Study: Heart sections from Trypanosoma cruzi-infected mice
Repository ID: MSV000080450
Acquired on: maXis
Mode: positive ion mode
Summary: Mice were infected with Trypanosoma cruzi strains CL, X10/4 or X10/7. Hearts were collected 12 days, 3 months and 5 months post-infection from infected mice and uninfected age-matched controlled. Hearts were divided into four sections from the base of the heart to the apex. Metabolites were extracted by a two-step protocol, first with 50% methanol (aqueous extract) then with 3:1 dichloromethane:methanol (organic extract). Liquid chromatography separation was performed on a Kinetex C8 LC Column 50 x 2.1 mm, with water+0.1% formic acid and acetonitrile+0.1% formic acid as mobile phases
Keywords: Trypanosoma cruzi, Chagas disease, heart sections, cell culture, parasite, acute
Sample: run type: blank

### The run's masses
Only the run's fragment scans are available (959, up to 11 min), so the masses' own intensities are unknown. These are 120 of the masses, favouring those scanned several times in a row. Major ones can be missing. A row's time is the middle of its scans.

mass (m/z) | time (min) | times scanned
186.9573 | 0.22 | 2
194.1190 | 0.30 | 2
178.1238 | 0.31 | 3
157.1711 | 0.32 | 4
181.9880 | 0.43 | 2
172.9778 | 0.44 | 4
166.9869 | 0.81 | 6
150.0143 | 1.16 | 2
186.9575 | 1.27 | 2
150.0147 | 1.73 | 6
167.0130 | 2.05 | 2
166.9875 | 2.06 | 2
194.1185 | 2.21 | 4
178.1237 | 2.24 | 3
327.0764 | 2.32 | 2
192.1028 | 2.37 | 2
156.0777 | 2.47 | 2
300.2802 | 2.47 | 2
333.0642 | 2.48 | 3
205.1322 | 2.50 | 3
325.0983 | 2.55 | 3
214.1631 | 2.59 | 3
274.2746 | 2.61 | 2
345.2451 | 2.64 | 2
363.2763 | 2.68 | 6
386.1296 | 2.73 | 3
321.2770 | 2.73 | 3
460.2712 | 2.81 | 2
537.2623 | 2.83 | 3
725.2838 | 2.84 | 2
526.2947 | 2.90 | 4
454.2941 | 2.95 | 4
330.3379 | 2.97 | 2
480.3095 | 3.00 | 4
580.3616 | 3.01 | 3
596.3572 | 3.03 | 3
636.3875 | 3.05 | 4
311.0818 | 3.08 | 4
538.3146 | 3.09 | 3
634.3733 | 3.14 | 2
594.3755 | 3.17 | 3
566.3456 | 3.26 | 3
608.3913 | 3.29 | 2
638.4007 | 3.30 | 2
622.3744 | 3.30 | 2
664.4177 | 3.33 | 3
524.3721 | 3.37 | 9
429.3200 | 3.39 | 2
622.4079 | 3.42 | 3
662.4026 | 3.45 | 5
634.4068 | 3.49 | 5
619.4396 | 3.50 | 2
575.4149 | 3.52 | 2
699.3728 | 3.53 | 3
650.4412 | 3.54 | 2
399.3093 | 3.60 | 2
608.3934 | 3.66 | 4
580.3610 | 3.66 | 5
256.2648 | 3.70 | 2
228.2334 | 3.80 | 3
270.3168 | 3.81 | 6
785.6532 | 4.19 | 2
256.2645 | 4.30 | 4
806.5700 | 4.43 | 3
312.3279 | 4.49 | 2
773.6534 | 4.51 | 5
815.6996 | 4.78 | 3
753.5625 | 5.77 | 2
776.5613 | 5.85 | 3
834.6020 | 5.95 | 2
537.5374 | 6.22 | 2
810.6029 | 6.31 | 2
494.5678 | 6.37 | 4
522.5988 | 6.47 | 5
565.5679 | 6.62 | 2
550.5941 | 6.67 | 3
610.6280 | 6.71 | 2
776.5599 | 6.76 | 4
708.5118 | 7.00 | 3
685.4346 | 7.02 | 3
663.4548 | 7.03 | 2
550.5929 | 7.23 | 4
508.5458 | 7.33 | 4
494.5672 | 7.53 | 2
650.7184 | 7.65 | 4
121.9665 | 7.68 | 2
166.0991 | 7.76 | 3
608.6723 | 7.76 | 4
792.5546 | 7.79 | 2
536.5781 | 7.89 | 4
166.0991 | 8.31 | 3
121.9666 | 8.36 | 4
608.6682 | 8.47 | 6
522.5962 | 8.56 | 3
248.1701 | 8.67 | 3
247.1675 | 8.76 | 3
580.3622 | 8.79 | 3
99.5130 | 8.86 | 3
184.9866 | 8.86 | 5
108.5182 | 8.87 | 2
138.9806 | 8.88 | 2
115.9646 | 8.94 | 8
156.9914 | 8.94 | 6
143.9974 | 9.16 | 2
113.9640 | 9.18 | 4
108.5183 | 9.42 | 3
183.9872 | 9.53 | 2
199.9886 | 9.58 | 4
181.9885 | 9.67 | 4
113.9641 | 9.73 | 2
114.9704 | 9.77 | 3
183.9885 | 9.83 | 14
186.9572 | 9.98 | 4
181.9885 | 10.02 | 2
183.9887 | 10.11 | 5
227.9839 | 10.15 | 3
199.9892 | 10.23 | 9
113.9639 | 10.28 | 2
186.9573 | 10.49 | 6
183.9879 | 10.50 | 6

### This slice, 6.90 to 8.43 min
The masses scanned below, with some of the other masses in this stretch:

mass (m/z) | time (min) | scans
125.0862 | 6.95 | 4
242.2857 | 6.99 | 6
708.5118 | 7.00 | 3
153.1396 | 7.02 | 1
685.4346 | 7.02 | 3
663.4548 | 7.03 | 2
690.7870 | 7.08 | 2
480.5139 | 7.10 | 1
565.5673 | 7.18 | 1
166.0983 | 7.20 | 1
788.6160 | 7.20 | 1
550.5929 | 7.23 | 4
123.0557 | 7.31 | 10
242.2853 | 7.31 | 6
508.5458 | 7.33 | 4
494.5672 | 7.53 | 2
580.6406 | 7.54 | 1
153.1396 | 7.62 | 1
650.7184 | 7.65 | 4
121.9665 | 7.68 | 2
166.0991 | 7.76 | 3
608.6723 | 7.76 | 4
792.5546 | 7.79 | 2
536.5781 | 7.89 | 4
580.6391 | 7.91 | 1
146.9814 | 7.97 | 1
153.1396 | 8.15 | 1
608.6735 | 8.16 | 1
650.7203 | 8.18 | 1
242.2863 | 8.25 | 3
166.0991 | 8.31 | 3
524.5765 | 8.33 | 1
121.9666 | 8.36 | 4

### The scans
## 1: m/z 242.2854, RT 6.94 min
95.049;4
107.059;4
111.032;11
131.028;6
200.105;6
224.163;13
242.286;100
Tentative composition C16H36N+.

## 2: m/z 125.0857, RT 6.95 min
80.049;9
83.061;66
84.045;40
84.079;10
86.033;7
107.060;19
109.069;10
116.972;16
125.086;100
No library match. Formula: undetermined. Low-mass fragments fit 84.045 C4H6NO+.

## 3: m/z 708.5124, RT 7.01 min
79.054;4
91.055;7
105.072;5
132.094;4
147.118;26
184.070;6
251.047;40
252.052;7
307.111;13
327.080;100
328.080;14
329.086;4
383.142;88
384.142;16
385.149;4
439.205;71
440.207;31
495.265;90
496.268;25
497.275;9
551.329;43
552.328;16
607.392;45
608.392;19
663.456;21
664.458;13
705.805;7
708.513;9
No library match. Formula: undetermined. Neutral losses: C2H7N to 663.456. Low-mass fragments fit 147.118 C11H15+, 91.055 C7H7+.

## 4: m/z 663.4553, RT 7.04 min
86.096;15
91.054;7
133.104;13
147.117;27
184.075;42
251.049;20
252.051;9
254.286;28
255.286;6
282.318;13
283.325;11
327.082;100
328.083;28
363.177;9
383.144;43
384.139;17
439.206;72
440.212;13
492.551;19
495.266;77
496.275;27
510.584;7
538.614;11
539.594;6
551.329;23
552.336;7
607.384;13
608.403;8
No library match. Formula: undetermined. Low-mass fragments fit 147.117 C11H15+, 91.054 C7H7+, 86.096 C5H12N+.

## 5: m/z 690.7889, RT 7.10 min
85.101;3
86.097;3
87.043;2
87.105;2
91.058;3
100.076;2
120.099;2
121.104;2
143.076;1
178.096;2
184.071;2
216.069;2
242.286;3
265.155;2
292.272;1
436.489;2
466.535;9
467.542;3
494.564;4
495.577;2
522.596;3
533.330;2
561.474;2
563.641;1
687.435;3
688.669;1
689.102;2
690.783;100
Tentative composition C48H100N+. A better scan would help confirm this.

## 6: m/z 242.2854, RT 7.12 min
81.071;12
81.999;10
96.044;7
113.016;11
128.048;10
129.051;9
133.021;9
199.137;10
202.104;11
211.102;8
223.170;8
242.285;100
Tentative composition C16H36N+.

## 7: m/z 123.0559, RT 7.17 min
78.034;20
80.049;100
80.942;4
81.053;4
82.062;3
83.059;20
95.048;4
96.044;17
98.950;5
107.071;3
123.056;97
[M+H]+ of C6H6N2O, probably Nicotinamide, NC(=O)c1cccnc1. (p = 0.88). Likely class: Pyridines and derivatives.
Possible structures for C6H6N2O [M+H]+ (probability):
- Nicotinamide, NC(=O)c1cccnc1 0.88
- none of these 0.12
Fragment ions:
- 123.056 C6H7N2O+ precursor
- 96.044 C5H6NO+ (HCN lost)
- 80.049 C5H6N+ (HNCO lost)
- 78.034 C5H4N+ (CH3NO lost)

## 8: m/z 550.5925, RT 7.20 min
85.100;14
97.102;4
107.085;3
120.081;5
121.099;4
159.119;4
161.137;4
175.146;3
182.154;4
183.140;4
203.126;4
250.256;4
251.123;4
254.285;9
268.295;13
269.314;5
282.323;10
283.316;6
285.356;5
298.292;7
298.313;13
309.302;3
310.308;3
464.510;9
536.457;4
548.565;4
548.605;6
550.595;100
Tentative composition C37H76NO+.

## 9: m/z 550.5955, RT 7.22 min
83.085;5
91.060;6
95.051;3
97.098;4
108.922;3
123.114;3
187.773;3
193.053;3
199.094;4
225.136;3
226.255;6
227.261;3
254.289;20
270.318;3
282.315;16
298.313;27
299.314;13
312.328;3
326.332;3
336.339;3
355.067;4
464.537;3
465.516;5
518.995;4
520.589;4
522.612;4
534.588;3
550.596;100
Tentative composition C37H76NO+. A better scan would help confirm this.

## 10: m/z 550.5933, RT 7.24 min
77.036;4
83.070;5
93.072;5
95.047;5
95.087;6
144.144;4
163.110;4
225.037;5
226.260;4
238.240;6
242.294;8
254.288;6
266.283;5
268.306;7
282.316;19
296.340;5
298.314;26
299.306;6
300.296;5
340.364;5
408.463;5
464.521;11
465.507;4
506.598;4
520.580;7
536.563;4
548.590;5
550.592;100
Tentative composition C37H76NO+.

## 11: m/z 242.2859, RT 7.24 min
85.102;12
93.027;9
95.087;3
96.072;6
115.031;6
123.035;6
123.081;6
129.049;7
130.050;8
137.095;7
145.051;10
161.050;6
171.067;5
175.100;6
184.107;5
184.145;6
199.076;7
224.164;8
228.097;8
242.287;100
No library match. Formula: undetermined. Low-mass fragments fit 85.102 C6H13+.

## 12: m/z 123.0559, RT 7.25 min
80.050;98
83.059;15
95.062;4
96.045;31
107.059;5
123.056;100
Tentatively Nicotinamide, NC(=O)c1cccnc1 (C6H6N2O, [M+H]+). A better scan would help confirm this. (p = 0.65).
Possible structures for C6H6N2O [M+H]+ (probability):
- Nicotinamide, NC(=O)c1cccnc1 0.65
- none of these 0.35
Fragment ions:
- 123.056 C6H7N2O+ precursor
- 96.045 C5H6NO+ (HCN lost)
- 95.062 C5H7N2+ (CO lost)
- 80.050 C5H6N+ (HNCO lost)

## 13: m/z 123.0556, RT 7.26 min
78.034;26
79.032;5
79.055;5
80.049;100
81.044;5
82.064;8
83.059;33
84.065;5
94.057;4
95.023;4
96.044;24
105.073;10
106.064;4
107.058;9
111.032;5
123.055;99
[M+H]+ of C6H6N2O, probably Nicotinamide, NC(=O)c1cccnc1. A better scan would help confirm this. (p = 0.83).
Possible structures for C6H6N2O [M+H]+ (probability):
- Nicotinamide, NC(=O)c1cccnc1 0.83
- Isonicotinamide, NC(=O)c1ccncc1 0.05
- none of these 0.12
Fragment ions:
- 123.055 C6H7N2O+ precursor
- 96.044 C5H6NO+ (HCN lost)
- 81.044 C4H5N2+ (C2H2O lost)
- 80.049 C5H6N+ (HNCO lost)
- 78.034 C5H4N+ (CH3NO lost)

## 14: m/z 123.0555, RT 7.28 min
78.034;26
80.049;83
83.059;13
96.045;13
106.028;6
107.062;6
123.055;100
[M+H]+ of C6H6N2O, probably Nicotinamide, NC(=O)c1cccnc1. (p = 0.88). Likely class: Pyridines and derivatives.
Possible structures for C6H6N2O [M+H]+ (probability):
- Nicotinamide, NC(=O)c1cccnc1 0.88
- none of these 0.12
Fragment ions:
- 123.055 C6H7N2O+ precursor
- 106.028 C6H4NO+ (NH3 lost)
- 96.045 C5H6NO+ (HCN lost)
- 80.049 C5H6N+ (HNCO lost)
- 78.034 C5H4N+ (CH3NO lost)

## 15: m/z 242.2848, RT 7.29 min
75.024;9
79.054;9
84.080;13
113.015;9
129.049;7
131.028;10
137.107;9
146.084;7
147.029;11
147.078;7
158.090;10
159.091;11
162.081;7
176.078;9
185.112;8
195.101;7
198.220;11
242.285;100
Ion formula C16H36N+; adduct and structure open.

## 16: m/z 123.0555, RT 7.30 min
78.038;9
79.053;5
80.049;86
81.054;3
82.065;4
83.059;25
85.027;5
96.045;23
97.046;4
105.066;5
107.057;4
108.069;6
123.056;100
[M+H]+ of C6H6N2O, probably Nicotinamide, NC(=O)c1cccnc1. A better scan would help confirm this. (p = 0.85).
Possible structures for C6H6N2O [M+H]+ (probability):
- Nicotinamide, NC(=O)c1cccnc1 0.85
- none of these 0.15
Fragment ions:
- 123.056 C6H7N2O+ precursor
- 96.045 C5H6NO+ (HCN lost)
- 80.049 C5H6N+ (HNCO lost)

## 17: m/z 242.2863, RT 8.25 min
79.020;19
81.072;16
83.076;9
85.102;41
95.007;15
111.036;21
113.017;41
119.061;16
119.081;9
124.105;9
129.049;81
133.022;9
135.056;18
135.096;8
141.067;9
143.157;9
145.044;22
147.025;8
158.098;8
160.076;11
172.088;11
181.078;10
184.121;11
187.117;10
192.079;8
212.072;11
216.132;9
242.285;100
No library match. Formula: undetermined. Low-mass fragments fit 85.102 C6H13+.

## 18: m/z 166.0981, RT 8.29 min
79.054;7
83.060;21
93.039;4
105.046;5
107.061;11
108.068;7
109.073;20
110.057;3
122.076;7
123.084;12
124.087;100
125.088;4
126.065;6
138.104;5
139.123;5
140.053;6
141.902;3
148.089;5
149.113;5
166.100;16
C8H12N3O+; most likely C8H11N3O as [M+H]+. No structure assigned. (p = 0.87).
Possible structures for C8H11N3O [M+H]+ (probability):
- CC(=O)Nc1ccc(C)c(N)n1 (in silico) 0.07
- CC(=O)Nc1nc(N)ccc1C (in silico) 0.05
- CC(=O)Nc1cc(C)cc(N)n1 (in silico) 0.05
- none of these 0.83
Fragment ions:
- 124.087 C6H10N3+ (C2H2O lost)
- 107.061 C6H7N2+ (C2H5NO lost)
- 105.046 C6H5N2+ (C2H7NO lost)
- 83.060 C4H7N2+ (C4H5NO lost)
- 79.054 C6H7+ (C2H5N3O lost)

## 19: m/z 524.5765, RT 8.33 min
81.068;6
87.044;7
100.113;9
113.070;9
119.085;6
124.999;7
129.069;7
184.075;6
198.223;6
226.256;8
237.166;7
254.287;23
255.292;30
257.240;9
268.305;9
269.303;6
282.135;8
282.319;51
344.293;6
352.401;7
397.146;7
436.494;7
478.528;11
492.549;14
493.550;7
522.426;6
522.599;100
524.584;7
Ion formula C35H74NO+; adduct and structure open. A better scan would help confirm this. Much of the strong signal is not assigned to this ion.

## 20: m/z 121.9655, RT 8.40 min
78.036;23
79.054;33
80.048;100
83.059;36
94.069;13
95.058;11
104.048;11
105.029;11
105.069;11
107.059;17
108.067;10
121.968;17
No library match. Formula: undetermined.

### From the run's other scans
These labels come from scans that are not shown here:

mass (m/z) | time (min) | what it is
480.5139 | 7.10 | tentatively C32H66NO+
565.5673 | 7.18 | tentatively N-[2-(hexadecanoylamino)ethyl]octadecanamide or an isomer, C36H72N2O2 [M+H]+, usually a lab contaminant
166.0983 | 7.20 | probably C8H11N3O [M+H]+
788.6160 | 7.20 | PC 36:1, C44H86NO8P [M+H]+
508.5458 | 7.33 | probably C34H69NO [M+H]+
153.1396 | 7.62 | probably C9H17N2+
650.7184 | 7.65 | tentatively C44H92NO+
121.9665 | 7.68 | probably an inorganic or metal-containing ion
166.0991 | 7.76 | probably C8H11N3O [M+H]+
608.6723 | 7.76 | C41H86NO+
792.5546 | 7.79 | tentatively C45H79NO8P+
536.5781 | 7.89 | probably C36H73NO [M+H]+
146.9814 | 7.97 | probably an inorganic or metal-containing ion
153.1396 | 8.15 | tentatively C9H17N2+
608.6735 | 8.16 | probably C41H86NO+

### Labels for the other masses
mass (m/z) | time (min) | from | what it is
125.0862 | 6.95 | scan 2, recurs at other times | unknown (perhaps background, or a peak's tail)
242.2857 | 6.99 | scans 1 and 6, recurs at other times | tentatively C16H36N+ (perhaps background, or a peak's tail)
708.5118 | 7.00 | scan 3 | unknown
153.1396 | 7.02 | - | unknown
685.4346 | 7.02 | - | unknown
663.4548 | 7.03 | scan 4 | unknown
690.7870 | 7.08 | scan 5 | tentatively C48H100N+
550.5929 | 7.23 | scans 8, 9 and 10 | tentatively C37H76NO+
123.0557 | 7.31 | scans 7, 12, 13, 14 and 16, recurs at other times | likely Nicotinamide, C6H6N2O [M+H]+ (perhaps background, or a peak's tail)
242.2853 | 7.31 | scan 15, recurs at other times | probably C16H36N+ (perhaps background, or a peak's tail)
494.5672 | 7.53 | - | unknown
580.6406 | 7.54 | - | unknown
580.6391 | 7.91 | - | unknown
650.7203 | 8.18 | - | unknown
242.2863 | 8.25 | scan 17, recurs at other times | unknown (perhaps background, or a peak's tail)
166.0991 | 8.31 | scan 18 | probably C8H11N3O [M+H]+
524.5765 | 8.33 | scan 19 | probably C35H74NO+ (the spectrum may be mixed)
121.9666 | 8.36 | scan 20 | unknown